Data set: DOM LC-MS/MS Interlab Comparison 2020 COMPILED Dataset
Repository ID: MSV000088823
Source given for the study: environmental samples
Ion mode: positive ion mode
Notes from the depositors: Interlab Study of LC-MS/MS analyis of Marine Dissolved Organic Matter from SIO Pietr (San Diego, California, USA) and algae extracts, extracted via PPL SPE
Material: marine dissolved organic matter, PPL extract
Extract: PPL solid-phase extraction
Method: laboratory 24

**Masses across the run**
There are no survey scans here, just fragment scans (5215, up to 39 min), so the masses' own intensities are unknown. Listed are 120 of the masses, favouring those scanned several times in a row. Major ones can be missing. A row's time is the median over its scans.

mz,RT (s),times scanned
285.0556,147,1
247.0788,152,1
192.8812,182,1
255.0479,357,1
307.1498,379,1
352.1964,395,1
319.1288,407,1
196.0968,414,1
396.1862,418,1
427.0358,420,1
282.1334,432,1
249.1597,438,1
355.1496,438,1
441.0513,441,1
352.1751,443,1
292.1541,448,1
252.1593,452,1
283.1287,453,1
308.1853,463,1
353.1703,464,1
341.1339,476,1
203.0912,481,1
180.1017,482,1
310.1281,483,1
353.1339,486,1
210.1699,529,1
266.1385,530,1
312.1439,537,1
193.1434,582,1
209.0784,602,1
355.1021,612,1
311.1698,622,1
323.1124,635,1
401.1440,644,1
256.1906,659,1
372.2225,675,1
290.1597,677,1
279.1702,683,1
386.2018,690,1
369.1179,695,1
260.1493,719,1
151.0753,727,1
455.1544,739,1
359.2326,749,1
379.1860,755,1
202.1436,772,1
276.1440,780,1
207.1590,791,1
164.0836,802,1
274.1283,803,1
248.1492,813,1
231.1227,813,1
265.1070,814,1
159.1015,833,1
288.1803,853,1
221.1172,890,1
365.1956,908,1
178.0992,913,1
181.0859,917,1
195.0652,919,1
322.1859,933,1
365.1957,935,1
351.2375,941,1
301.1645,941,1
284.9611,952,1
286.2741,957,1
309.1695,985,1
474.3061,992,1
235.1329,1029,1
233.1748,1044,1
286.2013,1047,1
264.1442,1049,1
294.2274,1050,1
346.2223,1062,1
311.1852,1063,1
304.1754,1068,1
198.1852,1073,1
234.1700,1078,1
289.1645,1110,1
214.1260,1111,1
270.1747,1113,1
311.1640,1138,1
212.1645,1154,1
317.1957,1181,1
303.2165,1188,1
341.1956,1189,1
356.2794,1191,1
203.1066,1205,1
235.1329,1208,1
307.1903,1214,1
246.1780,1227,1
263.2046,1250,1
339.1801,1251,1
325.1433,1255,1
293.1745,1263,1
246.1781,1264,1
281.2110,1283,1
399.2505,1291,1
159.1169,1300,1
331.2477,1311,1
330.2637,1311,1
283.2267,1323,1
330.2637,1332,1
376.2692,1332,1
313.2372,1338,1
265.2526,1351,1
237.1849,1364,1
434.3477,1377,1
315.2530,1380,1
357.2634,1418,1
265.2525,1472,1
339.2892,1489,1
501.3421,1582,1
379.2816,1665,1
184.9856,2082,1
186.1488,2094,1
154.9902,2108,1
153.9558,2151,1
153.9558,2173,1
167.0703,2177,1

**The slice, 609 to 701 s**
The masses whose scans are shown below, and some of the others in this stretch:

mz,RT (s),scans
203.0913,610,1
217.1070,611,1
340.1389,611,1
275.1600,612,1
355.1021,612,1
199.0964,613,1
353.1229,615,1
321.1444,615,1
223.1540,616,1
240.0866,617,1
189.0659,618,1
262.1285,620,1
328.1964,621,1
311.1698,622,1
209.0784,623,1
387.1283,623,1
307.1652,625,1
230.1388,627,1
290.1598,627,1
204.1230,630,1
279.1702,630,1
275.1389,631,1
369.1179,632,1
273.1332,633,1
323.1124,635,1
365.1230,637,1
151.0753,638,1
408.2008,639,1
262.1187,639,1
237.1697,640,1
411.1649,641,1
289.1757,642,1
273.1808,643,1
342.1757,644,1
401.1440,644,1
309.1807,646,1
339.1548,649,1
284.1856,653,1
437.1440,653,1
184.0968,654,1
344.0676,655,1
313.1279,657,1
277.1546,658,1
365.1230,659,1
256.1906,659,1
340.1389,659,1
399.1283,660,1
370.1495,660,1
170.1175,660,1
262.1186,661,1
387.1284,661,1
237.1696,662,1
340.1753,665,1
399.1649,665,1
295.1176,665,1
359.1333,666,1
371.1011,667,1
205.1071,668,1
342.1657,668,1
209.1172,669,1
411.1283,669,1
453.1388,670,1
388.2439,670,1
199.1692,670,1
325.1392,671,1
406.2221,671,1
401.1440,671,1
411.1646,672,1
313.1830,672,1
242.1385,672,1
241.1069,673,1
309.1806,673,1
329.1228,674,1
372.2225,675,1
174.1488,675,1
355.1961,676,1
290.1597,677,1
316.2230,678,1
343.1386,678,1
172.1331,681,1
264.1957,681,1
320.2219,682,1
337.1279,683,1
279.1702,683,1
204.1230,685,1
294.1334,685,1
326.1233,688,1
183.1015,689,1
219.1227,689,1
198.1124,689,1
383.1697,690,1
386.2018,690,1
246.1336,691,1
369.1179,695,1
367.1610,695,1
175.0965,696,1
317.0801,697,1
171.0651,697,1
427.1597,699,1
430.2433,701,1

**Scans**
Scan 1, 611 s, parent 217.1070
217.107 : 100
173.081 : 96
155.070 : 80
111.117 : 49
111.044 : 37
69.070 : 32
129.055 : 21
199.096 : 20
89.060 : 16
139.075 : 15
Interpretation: Assigned ions: 173.081 C8H13O4+, 155.070 C8H11O3+, 129.055 C6H9O3+, 111.117 C8H15+, 111.044 C6H7O2+, 69.070 C5H9+. Likely formula C10H16O5 ([M+H]+, ion C10H17O5+). (p = 0.83)

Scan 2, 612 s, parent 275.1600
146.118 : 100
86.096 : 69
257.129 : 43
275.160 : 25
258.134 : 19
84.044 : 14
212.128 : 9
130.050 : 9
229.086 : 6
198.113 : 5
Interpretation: Peaks explained: 212.128 C11H18NO3+, 146.118 C7H16NO2+, 86.096 C5H12N+, 84.044 C4H6NO+. Likely formula C12H22N2O5 ([M+H]+, ion C12H23N2O5+). (p = 0.95). Likely class: Carboxylic acids and derivatives.
Ranked candidates for C12H22N2O5 [M+H]+: COC(=O)C(CC(C)C)NC(=O)CCC(N)C(=O)O (in silico) (23%); something else (77%)

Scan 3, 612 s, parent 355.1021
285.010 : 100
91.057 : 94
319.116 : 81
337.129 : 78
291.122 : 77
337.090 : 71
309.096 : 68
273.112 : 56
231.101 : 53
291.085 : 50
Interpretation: Losses from the precursor: CH2O2 to 309.096, CH2O2 + H2O to 291.085. No confident formula. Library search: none.

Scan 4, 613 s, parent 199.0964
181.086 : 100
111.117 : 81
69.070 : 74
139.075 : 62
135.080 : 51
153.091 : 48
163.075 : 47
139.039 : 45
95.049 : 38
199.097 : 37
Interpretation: Assigned ions: 181.086 C10H13O3+, 111.117 C8H15+. Composition C10H15O4+; not identified further. (p = 1.00)

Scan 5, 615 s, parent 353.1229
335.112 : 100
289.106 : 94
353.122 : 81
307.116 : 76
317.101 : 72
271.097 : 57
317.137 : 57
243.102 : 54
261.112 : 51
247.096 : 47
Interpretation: Likely formula C17H20O8 ([M+H]+, ion C17H21O8+). (p = 0.91)

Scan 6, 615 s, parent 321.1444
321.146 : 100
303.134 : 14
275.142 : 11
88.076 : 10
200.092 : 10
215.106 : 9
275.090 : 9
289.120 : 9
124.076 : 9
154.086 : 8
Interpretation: Assigned ions: 303.134 C16H19N2O4+, 215.106 C14H15O2+, 200.092 C9H14NO4+, 154.086 C8H12NO2+, 124.076 C7H10NO+, 88.076 C4H10NO+. Composition C16H21N2O5+; not identified further. (p = 1.00)

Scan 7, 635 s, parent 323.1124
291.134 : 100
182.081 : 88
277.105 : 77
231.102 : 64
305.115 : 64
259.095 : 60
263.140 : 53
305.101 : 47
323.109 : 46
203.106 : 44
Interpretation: Ion formula probably C16H19O7+. May be an in-source fragment.

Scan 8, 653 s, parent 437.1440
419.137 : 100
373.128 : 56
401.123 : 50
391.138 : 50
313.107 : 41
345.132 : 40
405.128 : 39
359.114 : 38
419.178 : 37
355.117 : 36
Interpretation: Losses from the precursor: 2 H2O to 401.123, CH2O2 to 391.138, CH2O2 + H2O to 373.128. Peaks explained: 401.123 C21H21O8+, 391.138 C20H23O8+, 373.128 C20H21O7+, 313.107 C18H17O5+. Likely formula C21H24O10 ([M+H]+, ion C21H25O10+). (p = 0.84)

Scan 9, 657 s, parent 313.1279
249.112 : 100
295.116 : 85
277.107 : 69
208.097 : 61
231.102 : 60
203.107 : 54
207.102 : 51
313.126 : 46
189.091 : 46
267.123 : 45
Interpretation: Likely formula C15H20O7 ([M+H]+, ion C15H21O7+). (p = 0.93)

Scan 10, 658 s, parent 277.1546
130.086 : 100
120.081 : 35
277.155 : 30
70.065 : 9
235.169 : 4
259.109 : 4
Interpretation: Fragment formulas: 130.086 C6H12NO2+, 120.081 C8H10N+. Likely formula C15H20N2O3 ([M+H]+, ion C15H21N2O3+). (p = 0.97).
Ranked candidates for C15H20N2O3 [M+H]+: COC(=O)C1CCCN1C(=O)C(N)Cc1ccccc1 (in silico) (14%); something else (86%)

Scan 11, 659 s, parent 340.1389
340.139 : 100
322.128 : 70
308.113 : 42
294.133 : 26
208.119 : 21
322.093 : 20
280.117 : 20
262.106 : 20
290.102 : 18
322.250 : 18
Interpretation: Fragment formulas: 322.128 C16H20NO6+, 308.113 C15H18NO6+, 290.102 C15H16NO5+, 280.117 C14H18NO5+. Composition C16H22NO7+; not identified further. (p = 0.99)

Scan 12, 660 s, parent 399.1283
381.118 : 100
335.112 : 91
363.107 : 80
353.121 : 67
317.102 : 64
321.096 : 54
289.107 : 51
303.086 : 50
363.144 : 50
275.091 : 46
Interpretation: Likely formula C18H22O10 ([M+H]+, ion C18H23O10+). (p = 0.90)

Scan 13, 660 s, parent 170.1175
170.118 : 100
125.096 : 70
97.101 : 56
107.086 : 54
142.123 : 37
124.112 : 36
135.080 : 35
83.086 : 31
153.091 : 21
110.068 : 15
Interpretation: Peaks explained: 142.123 C8H16NO+, 125.096 C8H13O+, 107.086 C8H11+, 97.101 C7H13+. Composition C9H16NO2+; not identified further. (p = 1.00).
Ranked candidates for C9H17NO3 [M+H-H2O]+: 9-amino-9-oxononanoic acid, NC(=O)CCCCCCCC(=O)O (10%); something else (90%)

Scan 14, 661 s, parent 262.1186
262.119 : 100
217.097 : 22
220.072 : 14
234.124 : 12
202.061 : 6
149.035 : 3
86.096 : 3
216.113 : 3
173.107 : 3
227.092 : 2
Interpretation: C13H15N3O3, seen as [M+H]+. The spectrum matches Imazapyr, CC(C)C1(C)N=C(c2ncccc2C(=O)O)NC1=O (MSI level 2).

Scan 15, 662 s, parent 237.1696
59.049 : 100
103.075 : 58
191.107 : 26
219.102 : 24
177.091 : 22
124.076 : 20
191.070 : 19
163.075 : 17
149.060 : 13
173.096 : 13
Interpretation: Peaks explained: 103.075 C5H11O2+, 59.049 C3H7O+. Likely formula C11H24O5 ([M+H]+, ion C11H25O5+). (p = 0.98)

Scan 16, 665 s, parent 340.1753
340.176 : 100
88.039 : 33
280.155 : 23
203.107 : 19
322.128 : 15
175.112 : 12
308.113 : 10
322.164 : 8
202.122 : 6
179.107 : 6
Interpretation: Composition C17H26NO6+; not identified further. (p = 1.00)

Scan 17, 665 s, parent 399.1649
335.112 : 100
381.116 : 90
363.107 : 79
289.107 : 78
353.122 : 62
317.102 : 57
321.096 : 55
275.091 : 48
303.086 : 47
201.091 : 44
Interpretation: Losses from the precursor: C2H6O to 353.122. Likely formula C19H26O9 ([M+H]+, ion C19H27O9+). (p = 0.83)

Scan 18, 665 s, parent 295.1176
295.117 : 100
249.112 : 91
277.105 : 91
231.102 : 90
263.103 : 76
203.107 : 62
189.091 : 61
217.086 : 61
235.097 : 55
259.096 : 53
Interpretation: Losses from the precursor: 2 H2O to 259.096, CH2O2 to 249.112, C2H4O2 to 235.097, CH2O2 + H2O to 231.102. Fragment formulas: 249.112 C14H17O4+, 231.102 C14H15O3+. Composition C15H19O6+; not identified further. (p = 1.00)

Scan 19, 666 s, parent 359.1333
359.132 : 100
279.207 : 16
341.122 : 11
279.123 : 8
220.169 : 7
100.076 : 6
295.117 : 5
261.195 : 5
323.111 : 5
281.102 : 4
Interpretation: Losses from the precursor: H2O to 341.122, 2 H2O to 323.111, CH2O2 + H2O to 295.117. Assigned product ions: 295.117 C15H19O6+, 281.102 C14H17O6+, 279.123 C15H19O5+. Ion formula probably C16H23O9+. (p = 0.56)

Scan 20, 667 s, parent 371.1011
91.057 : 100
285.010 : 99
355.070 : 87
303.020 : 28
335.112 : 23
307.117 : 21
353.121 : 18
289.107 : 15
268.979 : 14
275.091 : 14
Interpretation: Reads as siloxane background ion. (p = 0.54)

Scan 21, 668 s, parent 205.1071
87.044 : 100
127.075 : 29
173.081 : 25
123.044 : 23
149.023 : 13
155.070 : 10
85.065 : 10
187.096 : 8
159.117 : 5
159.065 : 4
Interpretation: Likely formula C9H16O5 ([M+H]+, ion C9H17O5+). (p = 0.97)

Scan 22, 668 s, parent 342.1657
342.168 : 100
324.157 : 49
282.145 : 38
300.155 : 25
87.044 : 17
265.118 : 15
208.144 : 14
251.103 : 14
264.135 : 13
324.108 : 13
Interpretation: Losses from the precursor: C2H2O to 300.155, C2H4O2 to 282.145, C3H9NO2 to 251.103. By mass alone: 87.044 C4H7O2+. No confident formula. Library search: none.

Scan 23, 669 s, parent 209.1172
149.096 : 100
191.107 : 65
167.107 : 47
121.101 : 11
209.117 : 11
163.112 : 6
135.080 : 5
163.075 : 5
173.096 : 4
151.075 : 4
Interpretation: Assigned ions: 191.107 C12H15O2+, 149.096 C10H13O+. Composition C12H17O3+; not identified further. (p = 1.00)

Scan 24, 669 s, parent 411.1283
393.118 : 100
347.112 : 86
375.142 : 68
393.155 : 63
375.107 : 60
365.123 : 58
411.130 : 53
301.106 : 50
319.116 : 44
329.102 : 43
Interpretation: Losses from the precursor: H2O to 393.118, 2 H2O to 375.107, CH2O2 to 365.123, CH2O2 + H2O to 347.112. Likely formula C19H22O10 ([M+H]+, ion C19H23O10+). (p = 0.89)

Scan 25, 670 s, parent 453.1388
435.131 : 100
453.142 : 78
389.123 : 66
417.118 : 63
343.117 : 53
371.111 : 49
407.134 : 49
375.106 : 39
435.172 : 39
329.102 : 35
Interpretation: Losses from the precursor: 2 H2O to 417.118, CH2O2 to 407.134, CH2O2 + H2O to 389.123. No confident formula. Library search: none.

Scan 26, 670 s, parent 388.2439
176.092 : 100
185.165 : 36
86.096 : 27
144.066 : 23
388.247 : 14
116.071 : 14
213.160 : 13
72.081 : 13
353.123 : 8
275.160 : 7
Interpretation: Assigned product ions: 185.165 C10H21N2O+, 176.092 C7H14NO4+, 86.096 C5H12N+. Likely formula C18H33N3O6 ([M+H]+, ion C18H34N3O6+). (p = 0.96)

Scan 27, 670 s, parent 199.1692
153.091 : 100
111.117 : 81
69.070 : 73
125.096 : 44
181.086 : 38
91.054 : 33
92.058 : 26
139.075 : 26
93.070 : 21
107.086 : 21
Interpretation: Composition C12H23O2+; not identified further. (p = 0.99).
Ranked candidates for C12H22O2 [M+H]+: 5-Dodecanolide, CCCCCCCC1CCCC(=O)O1 (18%); something else (82%)

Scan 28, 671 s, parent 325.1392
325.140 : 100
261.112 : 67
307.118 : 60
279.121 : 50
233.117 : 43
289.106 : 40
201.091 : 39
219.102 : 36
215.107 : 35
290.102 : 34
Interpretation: Losses from the precursor: H2O + NH3 to 290.102. Assigned ions: 233.117 C14H17O3+, 219.102 C13H15O3+, 201.091 C13H13O2+. Ion formula probably C15H21N2O6+. (p = 0.57)

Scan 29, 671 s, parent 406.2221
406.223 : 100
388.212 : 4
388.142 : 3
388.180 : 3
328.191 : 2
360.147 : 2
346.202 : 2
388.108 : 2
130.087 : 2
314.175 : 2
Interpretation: Losses from the precursor: H2O to 388.212, C2H4O2 to 346.202. Likely formula C22H31NO6 ([M+H]+, ion C22H32NO6+). (p = 0.76)

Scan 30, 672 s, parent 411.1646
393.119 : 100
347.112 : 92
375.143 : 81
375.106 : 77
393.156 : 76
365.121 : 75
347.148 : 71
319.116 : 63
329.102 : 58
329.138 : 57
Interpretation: Losses from the precursor: 2 H2O to 375.143, CH2O2 + H2O to 347.148. Peaks explained: 375.143 C20H23O7+, 347.148 C19H23O6+, 347.112 C18H19O7+, 329.102 C18H17O6+. Likely formula C20H26O9 ([M+H]+, ion C20H27O9+). (p = 0.88)

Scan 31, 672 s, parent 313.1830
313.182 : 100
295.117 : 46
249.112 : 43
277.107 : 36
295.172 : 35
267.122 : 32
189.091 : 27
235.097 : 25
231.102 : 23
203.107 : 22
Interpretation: Losses from the precursor: H2O to 295.172. No confident formula. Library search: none.

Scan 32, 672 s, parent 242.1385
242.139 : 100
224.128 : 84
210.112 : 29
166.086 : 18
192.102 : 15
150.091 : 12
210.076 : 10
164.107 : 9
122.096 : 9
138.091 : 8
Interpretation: Likely formula C12H19NO4 ([M+H]+, ion C12H20NO4+). (p = 0.90)

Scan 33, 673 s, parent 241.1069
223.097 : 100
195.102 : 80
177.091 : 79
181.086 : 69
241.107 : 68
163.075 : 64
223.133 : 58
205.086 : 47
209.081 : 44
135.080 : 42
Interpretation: Fragment formulas: 223.097 C12H15O4+, 205.086 C12H13O3+, 195.102 C11H15O3+, 181.086 C10H13O3+, 177.091 C11H13O2+, 163.075 C10H11O2+. Likely formula C12H16O5 ([M+H]+, ion C12H17O5+). (p = 0.78)

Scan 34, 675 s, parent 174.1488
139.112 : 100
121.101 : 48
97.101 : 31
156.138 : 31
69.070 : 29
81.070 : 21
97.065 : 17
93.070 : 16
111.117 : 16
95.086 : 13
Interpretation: Fragment formulas: 156.138 C9H18NO+, 139.112 C9H15O+, 121.101 C9H13+, 97.101 C7H13+, 81.070 C6H9+, 69.070 C5H9+. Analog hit: Allyl hexanoate | C=CCOC(=O)CCCCC | [M+H]+ | delta +17.0265 | +H3N. Ion formula C9H20NO2+. Most simply ammonia added, most simply the ammonium adduct of the same compound, position undetermined. The scaffold is a hypothesis.

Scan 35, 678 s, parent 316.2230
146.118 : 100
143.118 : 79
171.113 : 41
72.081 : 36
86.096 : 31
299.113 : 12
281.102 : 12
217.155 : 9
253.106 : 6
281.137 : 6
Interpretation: Likely formula C15H29N3O4 ([M+H]+, ion C15H30N3O4+). (p = 0.91)

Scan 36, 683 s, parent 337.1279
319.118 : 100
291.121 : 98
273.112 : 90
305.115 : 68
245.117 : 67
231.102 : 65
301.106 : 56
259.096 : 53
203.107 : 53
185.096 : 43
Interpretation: Composition C17H21O7+; not identified further. (p = 0.99)

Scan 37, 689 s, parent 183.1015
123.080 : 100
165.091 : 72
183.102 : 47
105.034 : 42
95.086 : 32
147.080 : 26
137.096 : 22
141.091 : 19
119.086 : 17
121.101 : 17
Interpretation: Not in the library, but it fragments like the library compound (COc1ccc(OC)c(CCN)c1) offset by +0.9840 = +O -HN. Likely C10H14O3, observed as [M+H]+. The link is tentative.

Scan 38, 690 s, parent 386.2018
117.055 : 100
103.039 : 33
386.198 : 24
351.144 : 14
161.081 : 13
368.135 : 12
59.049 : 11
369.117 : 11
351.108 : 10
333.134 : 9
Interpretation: Tentatively COC(=O)COCCOCCOCCOCCOCCOCC(=O)O or a related isomer (C15H28O10, [M+NH4]+). (p = 0.51). Likely class: Carboxylic acids and derivatives.
Ranked candidates for C15H28O10 [M+NH4]+: COC(=O)COCCOCCOCCOCCOCCOCC(=O)O (27%); something else (73%)

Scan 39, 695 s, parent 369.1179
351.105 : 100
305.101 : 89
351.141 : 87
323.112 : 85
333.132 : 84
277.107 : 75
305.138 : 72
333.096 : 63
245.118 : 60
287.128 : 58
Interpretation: Losses from the precursor: 2 H2O to 333.096, CH2O2 to 323.112, CH2O2 + H2O to 305.101. Fragment formulas: 333.096 C17H17O7+, 323.112 C16H19O7+, 305.101 C16H17O6+, 277.107 C15H17O5+. Likely formula C17H20O9 ([M+H]+, ion C17H21O9+). (p = 0.76)

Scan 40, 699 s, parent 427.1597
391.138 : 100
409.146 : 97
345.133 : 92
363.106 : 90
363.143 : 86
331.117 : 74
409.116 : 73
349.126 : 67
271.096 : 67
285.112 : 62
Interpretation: Likely formula C20H26O10 ([M+H]+, ion C20H27O10+). (p = 0.94)

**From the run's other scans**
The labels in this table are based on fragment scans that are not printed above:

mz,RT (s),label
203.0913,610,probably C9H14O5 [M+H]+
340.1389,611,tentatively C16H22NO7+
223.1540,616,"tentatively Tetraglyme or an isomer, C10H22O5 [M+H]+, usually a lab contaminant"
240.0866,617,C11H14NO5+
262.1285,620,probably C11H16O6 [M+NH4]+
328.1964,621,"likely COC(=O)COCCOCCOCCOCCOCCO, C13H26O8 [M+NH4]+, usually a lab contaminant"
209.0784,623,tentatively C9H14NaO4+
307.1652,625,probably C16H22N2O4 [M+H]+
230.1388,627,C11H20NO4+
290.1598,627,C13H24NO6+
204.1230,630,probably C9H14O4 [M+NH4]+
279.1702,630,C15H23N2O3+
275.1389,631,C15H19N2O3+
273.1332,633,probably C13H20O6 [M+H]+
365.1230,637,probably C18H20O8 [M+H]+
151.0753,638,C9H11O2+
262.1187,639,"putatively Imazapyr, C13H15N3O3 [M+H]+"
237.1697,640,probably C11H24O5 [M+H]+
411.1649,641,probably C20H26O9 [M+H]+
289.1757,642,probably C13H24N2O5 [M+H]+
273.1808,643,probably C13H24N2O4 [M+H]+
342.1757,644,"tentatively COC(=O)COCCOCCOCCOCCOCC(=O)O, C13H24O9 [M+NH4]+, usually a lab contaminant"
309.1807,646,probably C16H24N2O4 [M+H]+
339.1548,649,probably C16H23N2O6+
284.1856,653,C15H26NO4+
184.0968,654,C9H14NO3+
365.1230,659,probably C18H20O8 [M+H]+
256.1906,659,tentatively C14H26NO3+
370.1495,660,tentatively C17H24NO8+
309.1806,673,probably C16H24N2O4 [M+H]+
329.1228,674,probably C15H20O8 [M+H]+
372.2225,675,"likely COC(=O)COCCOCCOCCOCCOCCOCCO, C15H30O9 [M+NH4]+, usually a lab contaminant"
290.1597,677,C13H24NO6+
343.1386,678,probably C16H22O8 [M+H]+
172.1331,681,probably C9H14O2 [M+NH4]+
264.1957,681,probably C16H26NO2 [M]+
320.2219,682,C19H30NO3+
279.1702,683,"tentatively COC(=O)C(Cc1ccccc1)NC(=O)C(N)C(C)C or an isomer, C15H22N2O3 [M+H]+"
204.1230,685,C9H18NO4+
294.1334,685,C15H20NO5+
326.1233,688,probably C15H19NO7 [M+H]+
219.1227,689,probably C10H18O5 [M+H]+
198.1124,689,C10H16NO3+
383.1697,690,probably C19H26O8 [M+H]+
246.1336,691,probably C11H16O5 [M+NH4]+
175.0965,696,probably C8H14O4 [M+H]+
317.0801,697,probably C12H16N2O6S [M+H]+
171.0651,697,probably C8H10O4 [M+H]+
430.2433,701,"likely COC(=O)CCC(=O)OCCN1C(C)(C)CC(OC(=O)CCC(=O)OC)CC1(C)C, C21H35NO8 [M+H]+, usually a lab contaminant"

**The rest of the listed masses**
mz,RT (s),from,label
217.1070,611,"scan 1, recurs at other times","probably C10H16O5 [M+H]+ (perhaps background, or a peak's tail)"
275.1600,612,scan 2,probably C12H22N2O5 [M+H]+
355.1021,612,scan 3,unknown
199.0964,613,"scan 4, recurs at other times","C10H15O4+ (perhaps background, or a peak's tail)"
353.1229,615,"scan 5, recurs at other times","probably C17H20O8 [M+H]+ (perhaps background, or a peak's tail)"
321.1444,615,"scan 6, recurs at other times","C16H21N2O5+ (perhaps background, or a peak's tail)"
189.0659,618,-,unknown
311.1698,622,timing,"probably [M+H]+ of the molecule that gives 328.1964 (likely COC(=O)COCCOCCOCCOCCOCCO), usually a lab contaminant"
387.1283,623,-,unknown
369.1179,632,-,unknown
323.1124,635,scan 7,tentatively C16H19O7+
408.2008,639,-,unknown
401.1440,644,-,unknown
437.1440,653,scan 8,probably C21H24O10 [M+H]+
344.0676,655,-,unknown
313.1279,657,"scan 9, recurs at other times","probably C15H20O7 [M+H]+ (perhaps background, or a peak's tail)"
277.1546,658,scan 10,probably C15H20N2O3 [M+H]+
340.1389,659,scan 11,C16H22NO7+
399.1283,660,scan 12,probably C18H22O10 [M+H]+
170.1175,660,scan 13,C9H16NO2+
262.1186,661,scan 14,"putatively Imazapyr, C13H15N3O3 [M+H]+"
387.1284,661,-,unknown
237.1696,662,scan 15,probably C11H24O5 [M+H]+
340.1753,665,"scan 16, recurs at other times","C17H26NO6+ (perhaps background, or a peak's tail)"
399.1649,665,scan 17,probably C19H26O9 [M+H]+
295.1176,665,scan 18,C15H19O6+
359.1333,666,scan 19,tentatively C16H23O9+
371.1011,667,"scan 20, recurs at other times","probably a siloxane background ion (perhaps background, or a peak's tail)"
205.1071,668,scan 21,probably C9H16O5 [M+H]+
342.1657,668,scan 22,unknown
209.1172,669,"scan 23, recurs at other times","C12H17O3+ (perhaps background, or a peak's tail)"
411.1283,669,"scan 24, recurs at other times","probably C19H22O10 [M+H]+ (perhaps background, or a peak's tail)"
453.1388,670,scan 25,unknown
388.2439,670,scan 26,probably C18H33N3O6 [M+H]+
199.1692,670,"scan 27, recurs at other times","C12H23O2+ (perhaps background, or a peak's tail)"
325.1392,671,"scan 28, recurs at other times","tentatively C15H21N2O6+ (perhaps background, or a peak's tail)"
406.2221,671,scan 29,probably C22H31NO6 [M+H]+
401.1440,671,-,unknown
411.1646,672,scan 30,probably C20H26O9 [M+H]+
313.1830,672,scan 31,unknown
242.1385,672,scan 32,probably C12H19NO4 [M+H]+
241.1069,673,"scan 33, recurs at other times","probably C12H16O5 [M+H]+ (perhaps background, or a peak's tail)"
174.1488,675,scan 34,C9H20NO2+
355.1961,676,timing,"probably [M+H]+ of the molecule that gives 372.2225 (likely COC(=O)COCCOCCOCCOCCOCCOCCO), usually a lab contaminant"
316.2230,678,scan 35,probably C15H29N3O4 [M+H]+
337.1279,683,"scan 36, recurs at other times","C17H21O7+ (perhaps background, or a peak's tail)"
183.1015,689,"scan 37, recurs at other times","probably C10H14O3 [M+H]+ (perhaps background, or a peak's tail)"
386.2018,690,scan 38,"tentatively COC(=O)COCCOCCOCCOCCOCCOCC(=O)O or an isomer, C15H28O10 [M+NH4]+, usually a lab contaminant"
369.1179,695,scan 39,probably C17H20O9 [M+H]+
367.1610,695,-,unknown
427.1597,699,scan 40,probably C20H26O10 [M+H]+

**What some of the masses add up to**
- At 621 s, 2 masses probably come from one molecule, likely COC(=O)COCCOCCOCCOCCOCCO (C13H26O8), usually a lab contaminant: 328.1964 [M+NH4]+ and 311.1698 [M+H]+.
- At 675 s, 2 masses probably come from one molecule, likely COC(=O)COCCOCCOCCOCCOCCOCCO (C15H30O9), usually a lab contaminant: 372.2225 [M+NH4]+ and 355.1961 [M+H]+.